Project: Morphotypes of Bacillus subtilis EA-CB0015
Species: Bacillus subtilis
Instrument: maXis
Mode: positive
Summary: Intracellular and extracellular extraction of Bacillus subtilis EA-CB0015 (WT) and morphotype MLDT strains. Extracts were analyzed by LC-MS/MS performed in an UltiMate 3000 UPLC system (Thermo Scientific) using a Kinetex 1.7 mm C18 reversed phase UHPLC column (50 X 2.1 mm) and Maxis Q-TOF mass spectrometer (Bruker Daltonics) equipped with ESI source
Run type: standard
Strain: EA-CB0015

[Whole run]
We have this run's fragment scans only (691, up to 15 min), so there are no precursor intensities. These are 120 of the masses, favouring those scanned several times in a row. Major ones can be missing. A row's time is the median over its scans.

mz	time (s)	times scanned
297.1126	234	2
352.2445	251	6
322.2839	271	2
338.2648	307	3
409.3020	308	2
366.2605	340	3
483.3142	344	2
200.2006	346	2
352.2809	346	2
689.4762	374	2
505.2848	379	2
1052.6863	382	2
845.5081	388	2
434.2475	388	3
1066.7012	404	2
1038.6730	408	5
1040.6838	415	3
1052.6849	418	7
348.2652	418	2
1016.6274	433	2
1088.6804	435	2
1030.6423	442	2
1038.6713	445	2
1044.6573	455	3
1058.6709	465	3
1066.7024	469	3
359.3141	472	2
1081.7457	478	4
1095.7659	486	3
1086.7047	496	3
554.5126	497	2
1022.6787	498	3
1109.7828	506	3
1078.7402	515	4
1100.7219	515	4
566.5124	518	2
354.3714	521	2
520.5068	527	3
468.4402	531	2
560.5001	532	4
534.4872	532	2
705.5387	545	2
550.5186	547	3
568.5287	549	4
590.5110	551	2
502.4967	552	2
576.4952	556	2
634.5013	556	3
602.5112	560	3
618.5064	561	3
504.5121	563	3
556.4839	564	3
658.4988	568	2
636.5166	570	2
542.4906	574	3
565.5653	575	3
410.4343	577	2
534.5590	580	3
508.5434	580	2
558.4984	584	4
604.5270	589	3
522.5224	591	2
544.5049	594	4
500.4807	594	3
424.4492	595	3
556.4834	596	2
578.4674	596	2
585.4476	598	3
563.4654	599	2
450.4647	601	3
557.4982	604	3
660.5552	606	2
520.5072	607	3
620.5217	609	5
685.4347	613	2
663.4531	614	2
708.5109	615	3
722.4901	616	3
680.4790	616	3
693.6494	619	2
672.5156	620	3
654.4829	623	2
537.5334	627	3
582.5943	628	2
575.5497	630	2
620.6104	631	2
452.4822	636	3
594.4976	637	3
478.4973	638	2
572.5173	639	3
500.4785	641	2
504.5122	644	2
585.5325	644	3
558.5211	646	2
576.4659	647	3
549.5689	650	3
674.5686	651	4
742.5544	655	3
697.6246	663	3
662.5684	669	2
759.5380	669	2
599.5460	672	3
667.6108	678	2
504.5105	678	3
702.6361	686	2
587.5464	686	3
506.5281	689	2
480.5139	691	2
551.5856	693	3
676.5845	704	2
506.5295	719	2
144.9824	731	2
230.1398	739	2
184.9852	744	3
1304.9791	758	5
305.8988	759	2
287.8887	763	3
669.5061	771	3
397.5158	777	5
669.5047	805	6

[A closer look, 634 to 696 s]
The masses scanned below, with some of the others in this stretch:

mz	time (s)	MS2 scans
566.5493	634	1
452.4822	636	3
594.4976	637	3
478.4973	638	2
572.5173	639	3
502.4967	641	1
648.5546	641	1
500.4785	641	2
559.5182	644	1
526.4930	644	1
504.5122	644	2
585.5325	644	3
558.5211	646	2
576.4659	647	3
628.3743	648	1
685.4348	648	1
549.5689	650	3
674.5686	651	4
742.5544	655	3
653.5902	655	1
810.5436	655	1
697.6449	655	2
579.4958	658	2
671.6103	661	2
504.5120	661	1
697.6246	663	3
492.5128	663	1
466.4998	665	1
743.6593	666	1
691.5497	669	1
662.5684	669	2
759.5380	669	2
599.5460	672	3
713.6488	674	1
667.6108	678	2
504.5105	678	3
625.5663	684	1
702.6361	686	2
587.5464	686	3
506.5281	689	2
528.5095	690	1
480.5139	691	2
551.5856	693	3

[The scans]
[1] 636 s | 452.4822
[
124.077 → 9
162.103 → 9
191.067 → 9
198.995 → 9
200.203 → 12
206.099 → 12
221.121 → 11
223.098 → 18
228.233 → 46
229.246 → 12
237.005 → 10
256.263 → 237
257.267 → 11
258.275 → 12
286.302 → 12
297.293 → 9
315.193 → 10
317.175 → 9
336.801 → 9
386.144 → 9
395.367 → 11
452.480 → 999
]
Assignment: C30H62NO+; most likely C30H61NO as [M+H]+. No structure assigned.
Peaks: m/z 452.480 precursor; m/z 256.263 C16H34NO+; m/z 228.233 C14H30NO+; m/z 200.203 C12H26NO+
Candidates for C30H61NO [M+H]+, with the chance of each: N-tetradecylhexadecanamide, CCCCCCCCCCCCCCCC(=O)NCCCCCCCCCCCCCC (45%); N-octadecyldodecanamide, CCCCCCCCCCCCCCCCCCNC(=O)CCCCCCCCCCC (9%); N-hexadecyltetradecanamide, CCCCCCCCCCCCCCCCNC(=O)CCCCCCCCCCCCC (6%); not listed (40%)

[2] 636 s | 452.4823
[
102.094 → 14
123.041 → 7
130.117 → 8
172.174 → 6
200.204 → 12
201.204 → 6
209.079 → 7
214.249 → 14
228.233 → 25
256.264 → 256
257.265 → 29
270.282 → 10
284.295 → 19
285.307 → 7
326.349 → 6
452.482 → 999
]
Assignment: Tentative composition C30H62NO+. This scan alone may not settle the call.
Peaks: m/z 452.482 precursor; m/z 284.295 C18H38NO+; m/z 256.264 C16H34NO+; m/z 228.233 C14H30NO+
Candidates for C30H61NO [M+H]+, with the chance of each: N-tetradecylhexadecanamide, CCCCCCCCCCCCCCCC(=O)NCCCCCCCCCCCCCC (28%); not listed (72%)

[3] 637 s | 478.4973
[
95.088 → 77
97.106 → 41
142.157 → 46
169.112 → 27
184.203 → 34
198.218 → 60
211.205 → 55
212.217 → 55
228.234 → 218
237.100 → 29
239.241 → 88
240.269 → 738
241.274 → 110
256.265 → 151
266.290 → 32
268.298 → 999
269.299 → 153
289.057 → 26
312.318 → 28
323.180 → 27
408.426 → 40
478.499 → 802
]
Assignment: Tentative composition C32H64NO+.
Peaks: m/z 478.499 precursor; m/z 268.298 C18H38N+; m/z 256.265 C16H34NO+; m/z 240.269 C16H34N+; m/z 228.234 C14H30NO+; m/z 211.205 C14H27O+
Candidates for C32H63NO [M+H]+, with the chance of each: N-[(Z)-octadec-9-enyl]tetradecanamide, CCCCCCCCC=CCCCCCCCCNC(=O)CCCCCCCCCCCCC (16%); N-[(Z)-hexadec-9-enyl]hexadecanamide, CCCCCCC=CCCCCCCCCNC(=O)CCCCCCCCCCCCCCC (6%); not listed (78%)

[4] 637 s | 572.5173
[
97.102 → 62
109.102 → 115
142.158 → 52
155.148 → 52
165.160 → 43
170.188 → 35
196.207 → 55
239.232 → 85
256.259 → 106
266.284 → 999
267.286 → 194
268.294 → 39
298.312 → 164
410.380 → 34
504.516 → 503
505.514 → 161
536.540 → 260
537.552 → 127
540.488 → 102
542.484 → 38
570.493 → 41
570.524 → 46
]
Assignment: Losses from the precursor: HCl to 536.540. Fragments with one fitting formula: 109.102 C8H13+, 97.102 C7H13+.

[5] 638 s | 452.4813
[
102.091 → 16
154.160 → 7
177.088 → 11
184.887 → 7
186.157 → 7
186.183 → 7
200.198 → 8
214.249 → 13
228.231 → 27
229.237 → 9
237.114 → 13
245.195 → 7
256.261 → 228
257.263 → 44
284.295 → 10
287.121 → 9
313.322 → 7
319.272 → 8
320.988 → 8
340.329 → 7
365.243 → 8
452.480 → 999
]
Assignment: Tentative composition C30H62NO+. This scan alone may not settle the call.

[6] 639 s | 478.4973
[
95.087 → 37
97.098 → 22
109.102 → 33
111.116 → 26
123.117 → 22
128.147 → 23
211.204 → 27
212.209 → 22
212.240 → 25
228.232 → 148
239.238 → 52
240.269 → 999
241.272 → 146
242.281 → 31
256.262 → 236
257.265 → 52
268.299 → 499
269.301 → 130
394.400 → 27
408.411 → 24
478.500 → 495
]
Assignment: C32H64NO+; most likely C32H63NO as [M+H]+. No structure assigned.
Peaks: m/z 478.500 precursor; m/z 268.299 C18H38N+; m/z 256.262 C16H34NO+; m/z 240.269 C16H34N+; m/z 239.238 C16H31O+; m/z 228.232 C14H30NO+
Candidates for C32H63NO [M+H]+, with the chance of each: N-[(Z)-hexadec-9-enyl]hexadecanamide, CCCCCCC=CCCCCCCCCNC(=O)CCCCCCCCCCCCCCC (44%); N-[(Z)-octadec-9-enyl]tetradecanamide, CCCCCCCCC=CCCCCCCCCNC(=O)CCCCCCCCCCCCC (16%); not listed (40%)

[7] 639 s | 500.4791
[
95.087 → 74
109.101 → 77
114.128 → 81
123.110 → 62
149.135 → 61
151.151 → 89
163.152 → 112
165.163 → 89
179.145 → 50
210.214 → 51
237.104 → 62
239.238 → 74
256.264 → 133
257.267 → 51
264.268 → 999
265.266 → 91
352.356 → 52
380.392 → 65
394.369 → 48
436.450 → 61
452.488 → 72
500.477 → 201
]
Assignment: Appears at about the same time as scan 6, and the two masses fit one molecule, C32H63NO, as [M+H]+ there and [M+Na]+ here. The ion is then C32H63NNaO+.
Peaks: m/z 500.477 precursor; m/z 452.488 C30H62NO+ (loss of C2HNa); m/z 436.450 C29H58NO+ (loss of C3H5Na); m/z 380.392 C25H50NO+; m/z 352.356 C23H46NO+; m/z 256.264 C16H34NO+; m/z 239.238 C16H31O+; m/z 179.145 C12H19O+; m/z 114.128 C7H16N+; m/z 109.101 C8H13+

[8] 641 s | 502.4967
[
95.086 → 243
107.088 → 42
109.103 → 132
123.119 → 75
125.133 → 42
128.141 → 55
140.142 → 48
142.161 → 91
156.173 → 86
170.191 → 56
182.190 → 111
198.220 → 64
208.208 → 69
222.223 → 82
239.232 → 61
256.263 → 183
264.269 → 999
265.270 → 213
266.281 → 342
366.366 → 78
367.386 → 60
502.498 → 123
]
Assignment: Fragments with one fitting formula: 170.191 C11H24N+, 109.103 C8H13+, 95.086 C7H11+.

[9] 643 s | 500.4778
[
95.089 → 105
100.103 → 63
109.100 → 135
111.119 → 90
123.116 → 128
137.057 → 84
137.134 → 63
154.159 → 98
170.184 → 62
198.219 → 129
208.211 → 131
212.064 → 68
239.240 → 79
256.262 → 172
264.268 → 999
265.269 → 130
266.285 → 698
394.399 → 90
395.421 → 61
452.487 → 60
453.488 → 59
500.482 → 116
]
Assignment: Elutes with scan 6, and the two masses fit one molecule, C32H63NO, as [M+H]+ there and [M+Na]+ here. So this ion is probably C32H63NNaO+.
Peaks: m/z 500.482 precursor; m/z 452.487 C30H62NO+ (loss of C2HNa); m/z 266.285 C18H36N+; m/z 239.240 C16H31O+; m/z 154.159 C10H20N+; m/z 137.134 C10H17+; m/z 111.119 C8H15+

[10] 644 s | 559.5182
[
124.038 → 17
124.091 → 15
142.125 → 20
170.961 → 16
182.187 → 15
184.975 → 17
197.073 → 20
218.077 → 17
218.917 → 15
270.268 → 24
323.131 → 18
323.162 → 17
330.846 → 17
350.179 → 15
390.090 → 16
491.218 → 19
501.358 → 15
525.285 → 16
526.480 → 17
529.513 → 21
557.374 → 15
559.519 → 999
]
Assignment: Tentative composition C34H68N2NaO2+. This ion alone may not settle the call.

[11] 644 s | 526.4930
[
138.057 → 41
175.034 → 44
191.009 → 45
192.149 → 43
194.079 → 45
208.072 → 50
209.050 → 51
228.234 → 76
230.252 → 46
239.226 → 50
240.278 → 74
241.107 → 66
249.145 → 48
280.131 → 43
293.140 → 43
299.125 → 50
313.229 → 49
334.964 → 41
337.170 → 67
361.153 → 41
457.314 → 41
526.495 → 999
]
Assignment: Tentative composition C34H65NNaO+. This ion alone may not settle the call.

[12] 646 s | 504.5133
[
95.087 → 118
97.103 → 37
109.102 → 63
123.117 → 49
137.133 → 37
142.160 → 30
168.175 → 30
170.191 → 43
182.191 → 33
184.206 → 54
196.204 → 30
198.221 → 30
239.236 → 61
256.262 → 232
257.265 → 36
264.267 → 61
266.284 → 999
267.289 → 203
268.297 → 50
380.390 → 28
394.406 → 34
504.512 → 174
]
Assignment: [M+H]+ of C34H65NO; a weak lead is N-[(9Z,12Z)-octadeca-9,12-dienyl]hexadecanamide, CCCCCC=CCC=CCCCCCCCCNC(=O)CCCCCCCCCCCCCCC or something close to it.
Peaks: m/z 504.512 precursor; m/z 266.284 C18H36N+; m/z 264.267 C18H34N+; m/z 256.262 C16H34NO+; m/z 239.236 C16H31O+; m/z 184.206 C12H26N+; m/z 170.191 C11H24N+; m/z 123.117 C9H15+; m/z 109.102 C8H13+; m/z 95.087 C7H11+
Candidates for C34H65NO [M+H]+, with the chance of each: N-[(9Z,12Z)-octadeca-9,12-dienyl]hexadecanamide, CCCCCC=CCC=CCCCCCCCCNC(=O)CCCCCCCCCCCCCCC (37%); not listed (63%)

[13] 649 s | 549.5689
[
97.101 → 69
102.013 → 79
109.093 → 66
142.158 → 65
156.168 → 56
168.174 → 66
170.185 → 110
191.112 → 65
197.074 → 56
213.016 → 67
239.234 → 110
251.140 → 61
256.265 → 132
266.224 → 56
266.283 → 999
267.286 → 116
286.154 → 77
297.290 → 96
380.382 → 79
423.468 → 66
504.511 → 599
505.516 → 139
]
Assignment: Losses from the precursor: C2H7N to 504.511. Fragments with one fitting formula: 168.174 C11H22N+, 97.101 C7H13+. Candidate ion formulas, none certain: C36H73N2O+ 0.16.

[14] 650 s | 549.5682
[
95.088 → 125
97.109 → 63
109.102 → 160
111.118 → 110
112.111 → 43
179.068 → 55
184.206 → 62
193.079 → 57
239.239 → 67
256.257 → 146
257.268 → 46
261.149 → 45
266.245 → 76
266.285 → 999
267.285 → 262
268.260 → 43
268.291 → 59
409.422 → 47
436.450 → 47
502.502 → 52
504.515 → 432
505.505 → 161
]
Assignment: Losses from the precursor: C2H7N to 504.515. Fragments with one fitting formula: 111.118 C8H15+, 109.102 C8H13+. Candidate ion formulas, none certain: C36H73N2O+ 0.12.

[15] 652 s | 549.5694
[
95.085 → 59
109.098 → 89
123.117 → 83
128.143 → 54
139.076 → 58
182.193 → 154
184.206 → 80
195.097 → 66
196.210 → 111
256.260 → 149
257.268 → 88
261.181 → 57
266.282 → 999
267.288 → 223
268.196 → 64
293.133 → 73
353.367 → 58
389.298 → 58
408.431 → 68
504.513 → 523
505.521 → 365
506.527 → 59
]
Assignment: Losses from the precursor: C2H7N to 504.513. Fragments with one fitting formula: 128.143 C8H18N+.

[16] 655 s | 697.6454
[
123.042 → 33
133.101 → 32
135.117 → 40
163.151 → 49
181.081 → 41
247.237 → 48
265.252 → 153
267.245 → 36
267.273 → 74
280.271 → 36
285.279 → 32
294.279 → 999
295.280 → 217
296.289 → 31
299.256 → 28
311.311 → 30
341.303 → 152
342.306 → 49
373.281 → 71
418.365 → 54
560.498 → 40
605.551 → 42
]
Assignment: Tentative composition C43H86NO5+. The selected precursor is its M+1 isotope peak.

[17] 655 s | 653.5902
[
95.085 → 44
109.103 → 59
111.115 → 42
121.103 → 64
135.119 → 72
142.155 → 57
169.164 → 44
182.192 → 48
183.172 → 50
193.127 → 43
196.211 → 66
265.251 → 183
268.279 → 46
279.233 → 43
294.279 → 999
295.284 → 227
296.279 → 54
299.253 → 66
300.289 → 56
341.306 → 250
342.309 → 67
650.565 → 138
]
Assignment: Fragments with one fitting formula: 135.119 C10H15+, 121.103 C9H13+, 109.103 C8H13+.

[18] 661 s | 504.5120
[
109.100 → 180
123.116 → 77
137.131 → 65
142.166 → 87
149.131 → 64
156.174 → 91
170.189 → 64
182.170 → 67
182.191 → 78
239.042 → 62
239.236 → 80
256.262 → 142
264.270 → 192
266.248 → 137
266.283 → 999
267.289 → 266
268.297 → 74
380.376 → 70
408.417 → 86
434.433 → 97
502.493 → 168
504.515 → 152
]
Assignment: Candidate ion formulas, none certain: C34H66NO+ 0.57. Assuming C34H66NO+: fragment formulas: 266.283 C18H36N+, 266.248 C17H32NO+, 264.270 C18H34N+, 239.236 C16H31O+, 182.191 C12H24N+, 156.174 C10H22N+, 123.116 C9H15+, 109.100 C8H13+.

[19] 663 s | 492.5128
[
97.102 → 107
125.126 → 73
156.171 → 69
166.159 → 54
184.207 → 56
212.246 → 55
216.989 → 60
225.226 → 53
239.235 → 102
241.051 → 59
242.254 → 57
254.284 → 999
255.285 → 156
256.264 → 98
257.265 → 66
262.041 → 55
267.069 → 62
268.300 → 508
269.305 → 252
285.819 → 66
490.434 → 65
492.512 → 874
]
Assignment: Tentative composition C33H66NO+.
Peaks: m/z 492.512 precursor; m/z 268.300 C18H38N+; m/z 256.264 C16H34NO+; m/z 254.284 C17H36N+; m/z 184.207 C12H26N+; m/z 166.159 C11H20N+; m/z 97.102 C7H13+

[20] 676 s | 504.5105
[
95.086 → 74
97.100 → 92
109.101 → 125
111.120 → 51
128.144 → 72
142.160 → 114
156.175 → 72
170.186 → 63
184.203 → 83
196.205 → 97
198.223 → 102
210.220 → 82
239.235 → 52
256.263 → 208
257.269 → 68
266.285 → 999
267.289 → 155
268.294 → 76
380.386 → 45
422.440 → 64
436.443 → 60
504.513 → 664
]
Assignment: [M+H]+ of C34H65NO; a weak lead is N-[(9Z,12Z)-octadeca-9,12-dienyl]hexadecanamide, CCCCCC=CCC=CCCCCCCCCNC(=O)CCCCCCCCCCCCCCC or something close to it.
Peaks: m/z 504.513 precursor; m/z 422.440 C28H56NO+ (loss of C6H10); m/z 266.285 C18H36N+; m/z 256.263 C16H34NO+; m/z 198.223 C13H28N+; m/z 156.175 C10H22N+; m/z 142.160 C9H20N+; m/z 128.144 C8H18N+; m/z 109.101 C8H13+; m/z 97.100 C7H13+; m/z 95.086 C7H11+
Candidates for C34H65NO [M+H]+, with the chance of each: N-[(9Z,12Z)-octadeca-9,12-dienyl]hexadecanamide, CCCCCC=CCC=CCCCCCCCCNC(=O)CCCCCCCCCCCCCCC (35%); not listed (65%)

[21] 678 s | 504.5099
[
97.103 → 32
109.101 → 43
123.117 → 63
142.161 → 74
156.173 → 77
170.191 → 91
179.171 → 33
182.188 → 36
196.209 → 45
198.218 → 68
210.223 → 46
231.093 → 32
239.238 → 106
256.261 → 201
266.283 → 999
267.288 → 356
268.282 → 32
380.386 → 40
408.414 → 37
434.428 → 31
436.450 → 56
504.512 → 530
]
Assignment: Tentative composition C34H66NO+. This scan alone may not settle the call.
Peaks: m/z 504.512 precursor; m/z 436.450 C29H58NO+ (loss of C5H8); m/z 266.283 C18H36N+; m/z 239.238 C16H31O+; m/z 210.223 C14H28N+; m/z 170.191 C11H24N+; m/z 123.117 C9H15+; m/z 109.101 C8H13+
Candidates, with the chance of each: N-[(E,2S,3R)-3-hydroxyoctadec-4-en-2-yl]hexadecanamide, CCCCCCCCCCCCCC=CC(O)C(C)NC(=O)CCCCCCCCCCCCCCC as [M+H-H2O]+ (21%); N-[(9Z,12Z)-octadeca-9,12-dienyl]hexadecanamide, CCCCCC=CCC=CCCCCCCCCNC(=O)CCCCCCCCCCCCCCC as [M+H]+ (17%); not listed (62%)

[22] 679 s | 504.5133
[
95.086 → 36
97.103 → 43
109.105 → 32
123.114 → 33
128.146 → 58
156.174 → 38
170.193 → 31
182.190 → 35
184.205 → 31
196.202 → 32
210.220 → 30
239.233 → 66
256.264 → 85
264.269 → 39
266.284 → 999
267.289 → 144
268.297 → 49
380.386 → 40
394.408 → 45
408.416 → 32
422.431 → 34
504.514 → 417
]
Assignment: [M+H]+ of C34H65NO; a weak lead is N-[(9Z,12Z)-octadeca-9,12-dienyl]hexadecanamide, CCCCCC=CCC=CCCCCCCCCNC(=O)CCCCCCCCCCCCCCC or something close to it.
Peaks: m/z 504.514 precursor; m/z 394.408 C26H52NO+; m/z 266.284 C18H36N+; m/z 256.264 C16H34NO+; m/z 97.103 C7H13+
Candidates for C34H65NO [M+H]+, with the chance of each: N-[(9Z,12Z)-octadeca-9,12-dienyl]hexadecanamide, CCCCCC=CCC=CCCCCCCCCNC(=O)CCCCCCCCCCCCCCC (36%); not listed (64%)

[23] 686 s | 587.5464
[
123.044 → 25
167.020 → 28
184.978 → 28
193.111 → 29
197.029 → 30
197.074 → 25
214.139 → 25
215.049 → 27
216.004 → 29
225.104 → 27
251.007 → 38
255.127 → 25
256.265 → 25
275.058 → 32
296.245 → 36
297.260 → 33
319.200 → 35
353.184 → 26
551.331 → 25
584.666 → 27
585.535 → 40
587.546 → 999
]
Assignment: Composition C36H72N2NaO2+; not identified further. This ion alone may not settle the call.

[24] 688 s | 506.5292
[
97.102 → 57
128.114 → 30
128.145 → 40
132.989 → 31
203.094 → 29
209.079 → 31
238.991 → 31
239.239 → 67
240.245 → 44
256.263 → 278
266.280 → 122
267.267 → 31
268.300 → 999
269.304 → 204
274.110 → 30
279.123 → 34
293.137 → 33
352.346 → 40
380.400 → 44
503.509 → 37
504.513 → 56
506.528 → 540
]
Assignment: [M+H]+ of C34H67NO; a weak lead is N-[(Z)-octadec-9-enyl]hexadecanamide, CCCCCCCCC=CCCCCCCCCNC(=O)CCCCCCCCCCCCCCC or something close to it.
Peaks: m/z 506.528 precursor; m/z 268.300 C18H38N+; m/z 256.263 C16H34NO+; m/z 239.239 C16H31O+; m/z 97.102 C7H13+

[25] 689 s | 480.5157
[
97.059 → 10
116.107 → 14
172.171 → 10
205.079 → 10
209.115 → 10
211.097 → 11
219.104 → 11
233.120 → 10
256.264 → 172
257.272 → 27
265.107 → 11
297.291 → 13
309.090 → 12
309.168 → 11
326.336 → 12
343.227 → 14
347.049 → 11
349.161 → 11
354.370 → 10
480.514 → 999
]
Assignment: Tentative composition C32H66NO+.
Peaks: m/z 480.514 precursor; m/z 256.264 C16H34NO+; m/z 172.171 C10H22NO+; m/z 116.107 C6H14NO+
Candidates for C32H65NO [M+H]+, with the chance of each: N-hexadecylhexadecanamide, CCCCCCCCCCCCCCCCNC(=O)CCCCCCCCCCCCCCC (46%); not listed (54%)

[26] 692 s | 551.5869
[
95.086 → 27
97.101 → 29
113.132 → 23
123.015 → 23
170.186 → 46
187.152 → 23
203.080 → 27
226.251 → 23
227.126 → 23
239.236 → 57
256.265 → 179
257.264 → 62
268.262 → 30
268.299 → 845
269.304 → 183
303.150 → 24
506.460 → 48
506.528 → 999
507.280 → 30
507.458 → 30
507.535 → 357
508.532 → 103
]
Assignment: C36H75N2O+; most likely C36H74N2O as [M+H]+. No structure assigned.
Peaks: m/z 506.528 C34H68NO+ (loss of C2H7N); m/z 268.299 C18H38N+; m/z 256.265 C16H34NO+; m/z 239.236 C16H31O+
Candidates for C36H74N2O [M+H]+, with the chance of each: N-[18-(ethylamino)octadecyl]hexadecanamide, CCCCCCCCCCCCCCCC(=O)NCCCCCCCCCCCCCCCCCCNCC (10%); not listed (90%)

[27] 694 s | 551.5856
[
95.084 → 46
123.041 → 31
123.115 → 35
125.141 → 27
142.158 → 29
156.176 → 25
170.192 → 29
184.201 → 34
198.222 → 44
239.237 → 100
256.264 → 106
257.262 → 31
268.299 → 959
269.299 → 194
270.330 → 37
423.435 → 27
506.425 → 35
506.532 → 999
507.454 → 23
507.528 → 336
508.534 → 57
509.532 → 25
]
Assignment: C36H75N2O+; most likely C36H74N2O as [M+H]+. No structure assigned.
Peaks: m/z 507.528 C33H67N2O+ (loss of C3H8); m/z 506.532 C34H68NO+ (loss of C2H7N); m/z 268.299 C18H38N+; m/z 256.264 C16H34NO+; m/z 239.237 C16H31O+; m/z 198.222 C13H28N+
Candidates for C36H74N2O [M+H]+, with the chance of each: N-[18-(ethylamino)octadecyl]hexadecanamide, CCCCCCCCCCCCCCCC(=O)NCCCCCCCCCCCCCCCCCCNCC (10%); not listed (90%)

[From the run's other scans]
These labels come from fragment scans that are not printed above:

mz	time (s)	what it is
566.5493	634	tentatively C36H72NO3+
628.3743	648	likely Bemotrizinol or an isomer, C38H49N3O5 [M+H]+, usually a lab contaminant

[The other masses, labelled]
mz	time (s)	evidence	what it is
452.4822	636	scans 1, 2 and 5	probably C30H61NO [M+H]+
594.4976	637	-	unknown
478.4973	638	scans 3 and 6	probably C32H63NO [M+H]+
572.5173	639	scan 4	unknown
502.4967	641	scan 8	unknown
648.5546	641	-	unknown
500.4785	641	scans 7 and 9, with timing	probably [M+Na]+ of the molecule that gives 478.4973 (C32H63NO)
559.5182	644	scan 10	tentatively C34H68N2NaO2+
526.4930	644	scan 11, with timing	probably [M+Na]+ of the molecule that gives 504.5122 (C34H65NO)
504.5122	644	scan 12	tentatively N-[(9Z,12Z)-octadeca-9,12-dienyl]hexadecanamide or an isomer, C34H65NO [M+H]+
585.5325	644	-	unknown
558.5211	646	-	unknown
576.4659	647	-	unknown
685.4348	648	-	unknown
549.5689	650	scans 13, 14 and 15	unknown
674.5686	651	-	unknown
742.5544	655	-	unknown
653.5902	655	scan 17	unknown
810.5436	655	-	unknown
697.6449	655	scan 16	perhaps an isotope peak of C43H86NO5+
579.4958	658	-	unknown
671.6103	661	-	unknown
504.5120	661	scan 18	unknown
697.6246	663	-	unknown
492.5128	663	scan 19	tentatively C33H66NO+
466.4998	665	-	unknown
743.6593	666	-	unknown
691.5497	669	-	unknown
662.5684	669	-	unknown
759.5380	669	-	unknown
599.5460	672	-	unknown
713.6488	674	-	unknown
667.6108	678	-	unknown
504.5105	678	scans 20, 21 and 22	tentatively N-[(9Z,12Z)-octadeca-9,12-dienyl]hexadecanamide or an isomer, C34H65NO [M+H]+
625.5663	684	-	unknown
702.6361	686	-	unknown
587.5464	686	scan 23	probably C36H72N2NaO2+
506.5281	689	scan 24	tentatively N-[(Z)-octadec-9-enyl]hexadecanamide or an isomer, C34H67NO [M+H]+
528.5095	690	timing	probably [M+Na]+ of the molecule that gives 506.5281 (tentatively N-[(Z)-octadec-9-enyl]hexadecanamide or an isomer)
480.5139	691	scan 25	tentatively C32H66NO+
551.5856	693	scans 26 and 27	probably C36H74N2O [M+H]+

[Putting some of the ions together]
- At 638 s, 2 masses probably come from one molecule, C32H63NO: 478.4973 [M+H]+ and 500.4785 [M+Na]+.
- At 644 s, 2 masses probably come from one molecule, tentatively N-[(9Z,12Z)-octadeca-9,12-dienyl]hexadecanamide or an isomer (C34H65NO): 504.5122 [M+H]+ and 526.4930 [M+Na]+.
- At 689 s, 2 masses probably come from one molecule, tentatively N-[(Z)-octadec-9-enyl]hexadecanamide or an isomer (C34H67NO): 506.5281 [M+H]+ and 528.5095 [M+Na]+.